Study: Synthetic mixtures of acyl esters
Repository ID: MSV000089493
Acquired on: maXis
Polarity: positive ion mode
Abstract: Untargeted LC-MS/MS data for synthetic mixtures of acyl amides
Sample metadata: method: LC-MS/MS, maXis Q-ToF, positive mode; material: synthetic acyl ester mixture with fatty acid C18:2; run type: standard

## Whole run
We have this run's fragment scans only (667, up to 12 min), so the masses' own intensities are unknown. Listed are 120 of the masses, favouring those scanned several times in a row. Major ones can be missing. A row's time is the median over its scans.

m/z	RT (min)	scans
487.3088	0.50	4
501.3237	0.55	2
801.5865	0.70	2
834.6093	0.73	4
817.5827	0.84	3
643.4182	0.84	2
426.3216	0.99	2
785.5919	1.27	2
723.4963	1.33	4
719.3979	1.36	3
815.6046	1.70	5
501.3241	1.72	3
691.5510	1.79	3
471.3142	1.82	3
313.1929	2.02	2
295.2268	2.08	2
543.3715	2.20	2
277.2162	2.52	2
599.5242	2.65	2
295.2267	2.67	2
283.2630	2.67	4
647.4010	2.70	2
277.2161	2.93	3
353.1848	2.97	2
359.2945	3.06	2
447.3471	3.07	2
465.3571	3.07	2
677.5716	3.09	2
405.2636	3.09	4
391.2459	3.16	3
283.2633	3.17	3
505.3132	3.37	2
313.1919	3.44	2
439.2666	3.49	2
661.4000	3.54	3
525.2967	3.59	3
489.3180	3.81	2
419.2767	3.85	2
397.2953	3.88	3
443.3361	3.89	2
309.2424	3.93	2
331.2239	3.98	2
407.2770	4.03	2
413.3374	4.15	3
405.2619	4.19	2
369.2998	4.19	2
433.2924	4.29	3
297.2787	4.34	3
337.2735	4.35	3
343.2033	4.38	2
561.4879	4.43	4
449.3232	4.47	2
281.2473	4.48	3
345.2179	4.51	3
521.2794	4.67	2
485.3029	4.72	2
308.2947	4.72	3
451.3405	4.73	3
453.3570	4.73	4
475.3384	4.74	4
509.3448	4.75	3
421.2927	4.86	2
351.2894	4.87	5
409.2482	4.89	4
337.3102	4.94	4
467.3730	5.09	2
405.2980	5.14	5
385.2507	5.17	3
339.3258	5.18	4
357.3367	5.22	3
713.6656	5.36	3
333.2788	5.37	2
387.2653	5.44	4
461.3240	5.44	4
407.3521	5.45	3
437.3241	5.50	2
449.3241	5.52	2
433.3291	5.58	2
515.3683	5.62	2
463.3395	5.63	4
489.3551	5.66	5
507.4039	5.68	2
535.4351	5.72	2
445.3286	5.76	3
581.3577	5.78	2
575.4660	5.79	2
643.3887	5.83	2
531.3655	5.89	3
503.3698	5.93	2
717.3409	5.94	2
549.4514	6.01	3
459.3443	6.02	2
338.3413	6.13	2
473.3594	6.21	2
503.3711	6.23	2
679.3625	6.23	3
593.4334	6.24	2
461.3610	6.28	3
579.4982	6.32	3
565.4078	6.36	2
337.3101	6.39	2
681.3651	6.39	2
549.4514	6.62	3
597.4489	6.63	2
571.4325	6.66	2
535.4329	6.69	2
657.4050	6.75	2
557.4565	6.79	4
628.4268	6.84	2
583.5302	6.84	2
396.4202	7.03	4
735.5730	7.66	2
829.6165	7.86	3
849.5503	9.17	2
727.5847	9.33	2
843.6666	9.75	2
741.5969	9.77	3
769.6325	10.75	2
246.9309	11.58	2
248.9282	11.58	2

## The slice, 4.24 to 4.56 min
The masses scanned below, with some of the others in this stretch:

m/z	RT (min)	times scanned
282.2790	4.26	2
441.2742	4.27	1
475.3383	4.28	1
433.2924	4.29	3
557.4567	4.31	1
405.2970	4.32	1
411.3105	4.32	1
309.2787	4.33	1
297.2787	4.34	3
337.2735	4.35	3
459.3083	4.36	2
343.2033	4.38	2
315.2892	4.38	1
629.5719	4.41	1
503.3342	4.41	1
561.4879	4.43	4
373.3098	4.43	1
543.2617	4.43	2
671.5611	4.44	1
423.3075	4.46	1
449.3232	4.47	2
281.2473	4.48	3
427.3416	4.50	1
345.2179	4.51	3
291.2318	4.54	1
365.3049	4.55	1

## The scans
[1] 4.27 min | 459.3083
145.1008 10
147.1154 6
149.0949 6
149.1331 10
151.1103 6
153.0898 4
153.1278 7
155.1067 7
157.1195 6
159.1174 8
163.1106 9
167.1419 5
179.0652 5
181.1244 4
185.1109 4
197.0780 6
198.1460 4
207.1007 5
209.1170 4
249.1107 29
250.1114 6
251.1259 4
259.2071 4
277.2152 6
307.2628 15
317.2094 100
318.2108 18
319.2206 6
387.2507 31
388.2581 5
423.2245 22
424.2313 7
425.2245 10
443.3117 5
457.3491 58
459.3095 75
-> Fragments with one fitting formula: 155.1067 C9H15O2+.

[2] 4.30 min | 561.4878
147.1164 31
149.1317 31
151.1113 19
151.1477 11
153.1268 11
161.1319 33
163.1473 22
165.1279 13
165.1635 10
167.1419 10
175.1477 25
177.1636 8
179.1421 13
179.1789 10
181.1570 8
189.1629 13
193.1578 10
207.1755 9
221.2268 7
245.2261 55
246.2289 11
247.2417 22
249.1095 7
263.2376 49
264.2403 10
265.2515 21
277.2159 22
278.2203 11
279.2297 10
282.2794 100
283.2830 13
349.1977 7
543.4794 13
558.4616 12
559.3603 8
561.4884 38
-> The ion is C36H65O4+. Class: Fatty Acyls.
Peak formulas, by exact mass: 151.1477 = C11H19+ | 165.1635 = C12H21+ | 167.1419 = C11H19O+ | 177.1636 = C13H21+ | 179.1421 = C12H19O+ | 179.1789 = C13H23+ | 189.1629 = C14H21+ | 193.1578 = C13H21O+ | 221.2268 = C16H29+ | 245.2261 = C18H29+ | 247.2417 = C18H31+ | 263.2376 = C18H31O+ | 265.2515 = C18H33O+ | 561.4884 = precursor

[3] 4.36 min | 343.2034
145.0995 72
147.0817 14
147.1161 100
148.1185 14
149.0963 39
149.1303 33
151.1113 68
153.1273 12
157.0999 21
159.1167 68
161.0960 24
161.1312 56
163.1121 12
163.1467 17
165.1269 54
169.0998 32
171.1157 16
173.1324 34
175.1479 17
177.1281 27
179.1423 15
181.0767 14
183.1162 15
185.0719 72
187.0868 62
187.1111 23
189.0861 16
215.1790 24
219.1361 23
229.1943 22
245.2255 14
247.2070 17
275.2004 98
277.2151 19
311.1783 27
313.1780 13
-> Mass differences fit H3PO4 to 245.2255. Fragments with one fitting formula: 173.1324 C13H17+, 171.1157 C13H15+, 149.0963 C10H13O+.

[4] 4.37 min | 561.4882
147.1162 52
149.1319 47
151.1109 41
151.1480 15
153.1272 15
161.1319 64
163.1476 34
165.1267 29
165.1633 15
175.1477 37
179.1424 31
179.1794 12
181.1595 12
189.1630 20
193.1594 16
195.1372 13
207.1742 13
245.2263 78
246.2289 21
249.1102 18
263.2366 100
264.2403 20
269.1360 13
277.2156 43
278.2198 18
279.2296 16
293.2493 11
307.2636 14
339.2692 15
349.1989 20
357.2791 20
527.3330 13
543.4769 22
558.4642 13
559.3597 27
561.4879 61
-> The ion is C36H65O4+.
Peak formulas, by exact mass: 151.1480 = C11H19+ | 165.1633 = C12H21+ | 179.1424 = C12H19O+ | 179.1794 = C13H23+ | 189.1630 = C14H21+ | 195.1372 = C12H19O2+ | 207.1742 = C14H23O+ | 245.2263 = C18H29+ | 263.2366 = C18H31O+ | 307.2636 = C20H35O2+ | 543.4769 = C36H63O3+ (loss of H2O) | 561.4879 = precursor

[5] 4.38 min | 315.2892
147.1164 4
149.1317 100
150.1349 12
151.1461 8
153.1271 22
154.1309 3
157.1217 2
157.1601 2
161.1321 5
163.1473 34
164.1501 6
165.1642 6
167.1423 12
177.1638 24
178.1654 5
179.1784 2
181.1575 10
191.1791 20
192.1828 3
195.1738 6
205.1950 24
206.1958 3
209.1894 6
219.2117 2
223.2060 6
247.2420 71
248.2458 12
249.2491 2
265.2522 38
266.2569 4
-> C19H39O3+; most likely C19H38O3 as [M+H]+. No structure assigned. Class: Fatty Acyls.
Peak formulas, by exact mass: 165.1642 = C12H21+ | 167.1423 = C11H19O+ | 247.2420 = C18H31+ | 265.2522 = C18H33O+

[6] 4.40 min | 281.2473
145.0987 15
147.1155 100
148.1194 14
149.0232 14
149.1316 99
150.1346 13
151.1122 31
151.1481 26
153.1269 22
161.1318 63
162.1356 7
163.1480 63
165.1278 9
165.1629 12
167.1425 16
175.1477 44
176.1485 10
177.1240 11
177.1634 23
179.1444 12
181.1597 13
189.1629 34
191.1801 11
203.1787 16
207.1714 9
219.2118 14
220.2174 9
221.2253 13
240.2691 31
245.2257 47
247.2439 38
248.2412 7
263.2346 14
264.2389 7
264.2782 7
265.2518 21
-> C18H33O2+; most likely C18H32O2 as [M+H]+. No structure assigned.

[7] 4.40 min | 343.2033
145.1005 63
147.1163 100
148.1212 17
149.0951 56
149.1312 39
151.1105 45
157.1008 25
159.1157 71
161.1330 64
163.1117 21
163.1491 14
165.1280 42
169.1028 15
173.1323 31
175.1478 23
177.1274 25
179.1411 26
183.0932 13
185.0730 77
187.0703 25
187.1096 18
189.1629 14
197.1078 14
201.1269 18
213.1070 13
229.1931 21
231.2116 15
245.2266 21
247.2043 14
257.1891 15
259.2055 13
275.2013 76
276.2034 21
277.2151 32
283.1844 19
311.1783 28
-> Mass differences fit H3PO4 to 245.2266. Fragments with one fitting formula: 173.1323 C13H17+, 157.1008 C12H13+.

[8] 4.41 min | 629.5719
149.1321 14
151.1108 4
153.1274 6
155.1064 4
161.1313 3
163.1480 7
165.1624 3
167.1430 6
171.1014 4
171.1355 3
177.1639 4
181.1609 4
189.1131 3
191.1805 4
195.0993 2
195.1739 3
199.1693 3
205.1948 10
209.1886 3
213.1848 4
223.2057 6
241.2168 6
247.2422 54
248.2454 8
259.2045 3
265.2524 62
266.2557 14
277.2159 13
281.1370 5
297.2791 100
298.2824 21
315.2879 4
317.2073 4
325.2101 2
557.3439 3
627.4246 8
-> The ion is C38H77O6+. Class: Fatty Acyls.
Peak formulas, by exact mass: 155.1064 = C9H15O2+ | 167.1430 = C11H19O+ | 205.1948 = C15H25+ | 223.2057 = C15H27O+ | 241.2168 = C15H29O2+ | 247.2422 = C18H31+ | 265.2524 = C18H33O+ | 297.2791 = C19H37O2+ | 315.2879 = C19H39O3+

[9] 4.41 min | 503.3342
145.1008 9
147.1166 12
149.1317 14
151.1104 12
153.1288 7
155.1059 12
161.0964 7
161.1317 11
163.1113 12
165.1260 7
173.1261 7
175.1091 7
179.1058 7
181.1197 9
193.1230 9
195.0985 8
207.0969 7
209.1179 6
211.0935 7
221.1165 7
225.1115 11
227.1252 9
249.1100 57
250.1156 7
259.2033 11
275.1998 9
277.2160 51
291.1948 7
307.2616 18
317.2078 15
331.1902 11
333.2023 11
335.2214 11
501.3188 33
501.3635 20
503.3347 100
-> Ion formula probably C28H48NaO6+.
Peak formulas, by exact mass: 155.1059 = C9H15O2+ | 161.0964 = C11H13O+ | 175.1091 = C10H16NaO+ | 179.1058 = C11H15O2+ | 181.1197 = C9H18NaO2+ | 195.0985 = C9H16NaO3+ | 211.0935 = C9H16NaO4+ | 221.1165 = C13H17O3+ | 225.1115 = C12H17O4+ | 227.1252 = C10H20NaO4+ | 249.1100 = C12H18NaO4+ | 259.2033 = C16H28NaO+ | 275.1998 = C18H27O2+ | 291.1948 = C18H27O3+ | 317.2078 = C18H30NaO3+ | 333.2023 = C18H30NaO4+ | 335.2214 = C20H31O4+ | 503.3347 = precursor

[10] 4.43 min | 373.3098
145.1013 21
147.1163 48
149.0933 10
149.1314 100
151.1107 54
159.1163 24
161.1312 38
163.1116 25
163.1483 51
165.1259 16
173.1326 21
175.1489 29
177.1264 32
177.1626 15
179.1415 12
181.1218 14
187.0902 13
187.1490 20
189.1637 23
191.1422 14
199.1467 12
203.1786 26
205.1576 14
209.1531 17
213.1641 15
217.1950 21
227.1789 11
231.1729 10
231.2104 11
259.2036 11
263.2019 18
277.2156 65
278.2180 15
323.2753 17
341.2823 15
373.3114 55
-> Ion formula probably C25H41O2+.
Structure candidates, most likely first: COC(=O)CCC(C)C1CCC2C3C=CC4CCCCC4(C)C3CCC12C as [M+H]+: 0.24 | COC(=O)CCC(C)C1CCC2C3CCC4CC(O)CCC4(C)C3CCC12C as [M+H-H2O]+: 0.10 | something else: 0.66
Peak formulas, by exact mass: 173.1326 = C13H17+ | 177.1264 = C12H17O+ | 177.1626 = C13H21+ | 181.1218 = C11H17O2+ | 189.1637 = C14H21+ | 191.1422 = C13H19O+ | 203.1786 = C15H23+ | 205.1576 = C14H21O+ | 209.1531 = C13H21O2+ | 213.1641 = C16H21+ | 217.1950 = C16H25+ | 227.1789 = C17H23+ | 231.1729 = C16H23O+ | 231.2104 = C17H27+ | 341.2823 = C24H37O+ (loss of CH4O) | 373.3114 = precursor

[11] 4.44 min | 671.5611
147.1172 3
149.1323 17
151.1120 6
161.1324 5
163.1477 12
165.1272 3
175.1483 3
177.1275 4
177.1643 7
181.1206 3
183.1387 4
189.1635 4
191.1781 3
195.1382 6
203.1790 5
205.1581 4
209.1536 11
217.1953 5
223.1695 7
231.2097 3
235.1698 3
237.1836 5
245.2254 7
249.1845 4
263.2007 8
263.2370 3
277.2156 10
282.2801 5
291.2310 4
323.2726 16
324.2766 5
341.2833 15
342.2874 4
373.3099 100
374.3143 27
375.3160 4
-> Ion formula probably C43H75O5+.
Peak formulas, by exact mass: 177.1275 = C12H17O+ | 177.1643 = C13H21+ | 189.1635 = C14H21+ | 195.1382 = C12H19O2+ | 203.1790 = C15H23+ | 205.1581 = C14H21O+ | 209.1536 = C13H21O2+ | 217.1953 = C16H25+ | 223.1695 = C14H23O2+ | 237.1836 = C15H25O2+ | 245.2254 = C18H29+ | 263.2007 = C17H27O2+ | 291.2310 = C19H31O2+ | 323.2726 = C24H35+ | 341.2833 = C24H37O+ | 373.3099 = C25H41O2+

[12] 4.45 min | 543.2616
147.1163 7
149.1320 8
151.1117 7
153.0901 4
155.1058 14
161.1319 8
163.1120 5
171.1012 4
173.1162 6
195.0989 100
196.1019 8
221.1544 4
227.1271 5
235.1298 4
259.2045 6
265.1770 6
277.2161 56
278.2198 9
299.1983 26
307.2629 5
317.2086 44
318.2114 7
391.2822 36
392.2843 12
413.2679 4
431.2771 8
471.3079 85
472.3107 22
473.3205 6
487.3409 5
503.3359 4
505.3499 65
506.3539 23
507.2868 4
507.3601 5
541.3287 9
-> No annotation.

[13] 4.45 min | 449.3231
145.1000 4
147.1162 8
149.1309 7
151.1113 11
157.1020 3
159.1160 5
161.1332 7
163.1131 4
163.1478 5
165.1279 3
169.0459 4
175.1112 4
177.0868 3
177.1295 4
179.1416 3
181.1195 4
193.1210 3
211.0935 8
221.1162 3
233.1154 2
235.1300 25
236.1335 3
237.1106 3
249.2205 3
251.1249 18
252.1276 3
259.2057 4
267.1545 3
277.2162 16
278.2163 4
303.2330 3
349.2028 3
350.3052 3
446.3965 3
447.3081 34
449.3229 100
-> Unknown.

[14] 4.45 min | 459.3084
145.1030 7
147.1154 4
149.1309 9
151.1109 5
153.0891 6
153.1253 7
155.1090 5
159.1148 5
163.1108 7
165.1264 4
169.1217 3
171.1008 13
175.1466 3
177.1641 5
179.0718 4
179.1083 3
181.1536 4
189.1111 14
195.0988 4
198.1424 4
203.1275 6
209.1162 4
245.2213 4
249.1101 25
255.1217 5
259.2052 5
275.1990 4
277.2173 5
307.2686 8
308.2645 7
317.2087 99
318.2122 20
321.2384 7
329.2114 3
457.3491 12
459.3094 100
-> Ion formula probably C26H44NaO5+.
Peak formulas, by exact mass: 153.0891 = C7H14NaO2+ | 171.1008 = C9H15O3+ | 177.1641 = C13H21+ | 189.1111 = C9H17O4+ | 203.1275 = C10H19O4+ | 209.1162 = C12H17O3+ | 249.1101 = C12H18NaO4+ | 255.1217 = C13H19O5+ | 259.2052 = C18H27O+ | 317.2087 = C18H30NaO3+ | 321.2384 = C18H34NaO3+ | 459.3094 = precursor

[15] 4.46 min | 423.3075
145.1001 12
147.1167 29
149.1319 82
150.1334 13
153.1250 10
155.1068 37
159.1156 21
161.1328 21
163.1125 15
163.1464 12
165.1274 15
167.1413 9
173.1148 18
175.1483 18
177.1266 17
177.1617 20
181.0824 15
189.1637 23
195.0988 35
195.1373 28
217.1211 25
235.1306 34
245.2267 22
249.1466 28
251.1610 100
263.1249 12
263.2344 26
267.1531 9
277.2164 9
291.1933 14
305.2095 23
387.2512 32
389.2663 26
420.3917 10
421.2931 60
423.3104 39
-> Fragments with one fitting formula: 155.1068 C9H15O2+.

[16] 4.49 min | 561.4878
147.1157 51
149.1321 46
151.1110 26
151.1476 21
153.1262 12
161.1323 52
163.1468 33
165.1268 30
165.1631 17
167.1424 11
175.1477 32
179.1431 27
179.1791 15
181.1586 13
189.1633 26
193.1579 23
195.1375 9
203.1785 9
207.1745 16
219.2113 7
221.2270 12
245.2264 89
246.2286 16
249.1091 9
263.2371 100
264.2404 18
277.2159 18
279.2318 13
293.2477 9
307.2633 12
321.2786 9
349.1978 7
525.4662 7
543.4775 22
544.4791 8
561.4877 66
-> Appears at about the same time as scan 6, and together they fit one molecule, C18H32O2, as [M+H]+ there and [2M+H]+ here. That would make the ion C36H65O4+.
Peak formulas, by exact mass: 151.1476 = C11H19+ | 165.1631 = C12H21+ | 167.1424 = C11H19O+ | 179.1431 = C12H19O+ | 179.1791 = C13H23+ | 181.1586 = C12H21O+ | 189.1633 = C14H21+ | 193.1579 = C13H21O+ | 195.1375 = C12H19O2+ | 203.1785 = C15H23+ | 207.1745 = C14H23O+ | 219.2113 = C16H27+ | 221.2270 = C16H29+ | 245.2264 = C18H29+ | 263.2371 = C18H31O+ | 279.2318 = C18H31O2+ | 293.2477 = C19H33O2+ | 307.2633 = C20H35O2+ | 321.2786 = C21H37O2+ | 525.4662 = C36H61O2+ (loss of 2 H2O) | 543.4775 = C36H63O3+ (loss of H2O) | 561.4877 = precursor

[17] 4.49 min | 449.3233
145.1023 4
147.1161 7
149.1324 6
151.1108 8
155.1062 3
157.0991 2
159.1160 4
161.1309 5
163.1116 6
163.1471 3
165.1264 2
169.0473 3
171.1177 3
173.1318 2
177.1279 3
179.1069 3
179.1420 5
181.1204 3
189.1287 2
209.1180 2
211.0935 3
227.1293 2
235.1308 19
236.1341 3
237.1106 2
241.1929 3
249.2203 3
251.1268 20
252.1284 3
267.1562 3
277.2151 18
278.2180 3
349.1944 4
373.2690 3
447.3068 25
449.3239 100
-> Fragments with one fitting formula: 173.1318 C13H17+.

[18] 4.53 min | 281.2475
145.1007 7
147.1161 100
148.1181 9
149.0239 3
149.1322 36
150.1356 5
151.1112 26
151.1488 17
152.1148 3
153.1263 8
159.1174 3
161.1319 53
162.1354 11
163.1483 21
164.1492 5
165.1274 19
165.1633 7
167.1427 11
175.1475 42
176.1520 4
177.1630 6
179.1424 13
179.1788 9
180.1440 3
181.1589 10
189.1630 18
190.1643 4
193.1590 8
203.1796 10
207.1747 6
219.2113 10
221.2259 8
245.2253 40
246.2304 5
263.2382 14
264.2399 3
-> C18H33O2+; most likely C18H32O2 as [M+H]+. No structure assigned.
Peak formulas, by exact mass: 151.1488 = C11H19+ | 165.1633 = C12H21+ | 167.1427 = C11H19O+ | 177.1630 = C13H21+ | 179.1424 = C12H19O+ | 179.1788 = C13H23+ | 181.1589 = C12H21O+ | 193.1590 = C13H21O+ (loss of C5H12O) | 203.1796 = C15H23+ | 207.1747 = C14H23O+ (loss of C4H10O) | 219.2113 = C16H27+ (loss of C2H6O2) | 221.2259 = C16H29+ (loss of C2H4O2) | 245.2253 = C18H29+ (loss of 2 H2O)

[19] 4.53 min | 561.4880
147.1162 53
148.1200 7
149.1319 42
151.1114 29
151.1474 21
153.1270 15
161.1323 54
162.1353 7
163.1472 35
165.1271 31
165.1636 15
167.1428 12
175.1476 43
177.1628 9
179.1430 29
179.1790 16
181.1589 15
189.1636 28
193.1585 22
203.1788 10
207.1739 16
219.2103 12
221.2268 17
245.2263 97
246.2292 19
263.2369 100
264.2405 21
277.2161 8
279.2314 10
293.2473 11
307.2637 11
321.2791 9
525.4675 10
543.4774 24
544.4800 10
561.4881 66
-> Comes out with scan 6, and the two masses fit one molecule, C18H32O2, as [M+H]+ there and [2M+H]+ here. So this ion is probably C36H65O4+.
Peak formulas, by exact mass: 151.1474 = C11H19+ | 165.1636 = C12H21+ | 167.1428 = C11H19O+ | 177.1628 = C13H21+ | 179.1430 = C12H19O+ | 179.1790 = C13H23+ | 181.1589 = C12H21O+ | 189.1636 = C14H21+ | 193.1585 = C13H21O+ | 203.1788 = C15H23+ | 207.1739 = C14H23O+ | 219.2103 = C16H27+ | 221.2268 = C16H29+ | 245.2263 = C18H29+ | 263.2369 = C18H31O+ | 279.2314 = C18H31O2+ | 293.2473 = C19H33O2+ | 307.2637 = C20H35O2+ | 321.2791 = C21H37O2+ | 525.4675 = C36H61O2+ (loss of 2 H2O) | 543.4774 = C36H63O3+ (loss of H2O) | 561.4881 = precursor

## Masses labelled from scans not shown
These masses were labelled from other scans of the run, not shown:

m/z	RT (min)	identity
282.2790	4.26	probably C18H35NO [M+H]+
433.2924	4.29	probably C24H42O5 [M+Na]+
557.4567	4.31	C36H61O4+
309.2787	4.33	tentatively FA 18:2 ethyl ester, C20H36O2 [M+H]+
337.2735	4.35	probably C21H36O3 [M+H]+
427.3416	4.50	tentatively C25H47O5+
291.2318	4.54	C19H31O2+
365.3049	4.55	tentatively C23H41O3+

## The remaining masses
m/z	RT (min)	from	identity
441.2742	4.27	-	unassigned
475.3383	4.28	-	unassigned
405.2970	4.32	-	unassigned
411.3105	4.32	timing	probably [M+H]+ of the molecule that gives 433.2924 (C24H42O5)
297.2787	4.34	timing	probably [M+H-H2O]+ of the molecule that gives 315.2892 (C19H38O3)
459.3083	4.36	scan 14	tentatively C26H44NaO5+
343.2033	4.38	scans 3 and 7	unassigned
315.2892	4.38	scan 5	probably C19H38O3 [M+H]+
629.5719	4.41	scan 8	C38H77O6+
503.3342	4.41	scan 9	tentatively C28H48NaO6+
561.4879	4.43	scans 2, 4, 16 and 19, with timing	probably [2M+H]+ of the molecule that gives 281.2473 (C18H32O2)
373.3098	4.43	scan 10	tentatively C25H41O2+
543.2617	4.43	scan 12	unassigned
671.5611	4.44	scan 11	tentatively C43H75O5+
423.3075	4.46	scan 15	unassigned
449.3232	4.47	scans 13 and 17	unassigned
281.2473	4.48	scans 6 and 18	probably C18H32O2 [M+H]+
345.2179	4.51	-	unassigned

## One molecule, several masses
- At 4.29 min, 2 masses probably come from one molecule, C24H42O5: 433.2924 [M+Na]+ and 411.3105 [M+H]+.
- At 4.38 min, 2 masses probably come from one molecule, C19H38O3: 315.2892 [M+H]+ and 297.2787 [M+H-H2O]+.
- At 4.48 min, 2 masses probably come from one molecule, C18H32O2: 281.2473 [M+H]+ and 561.4879 [2M+H]+.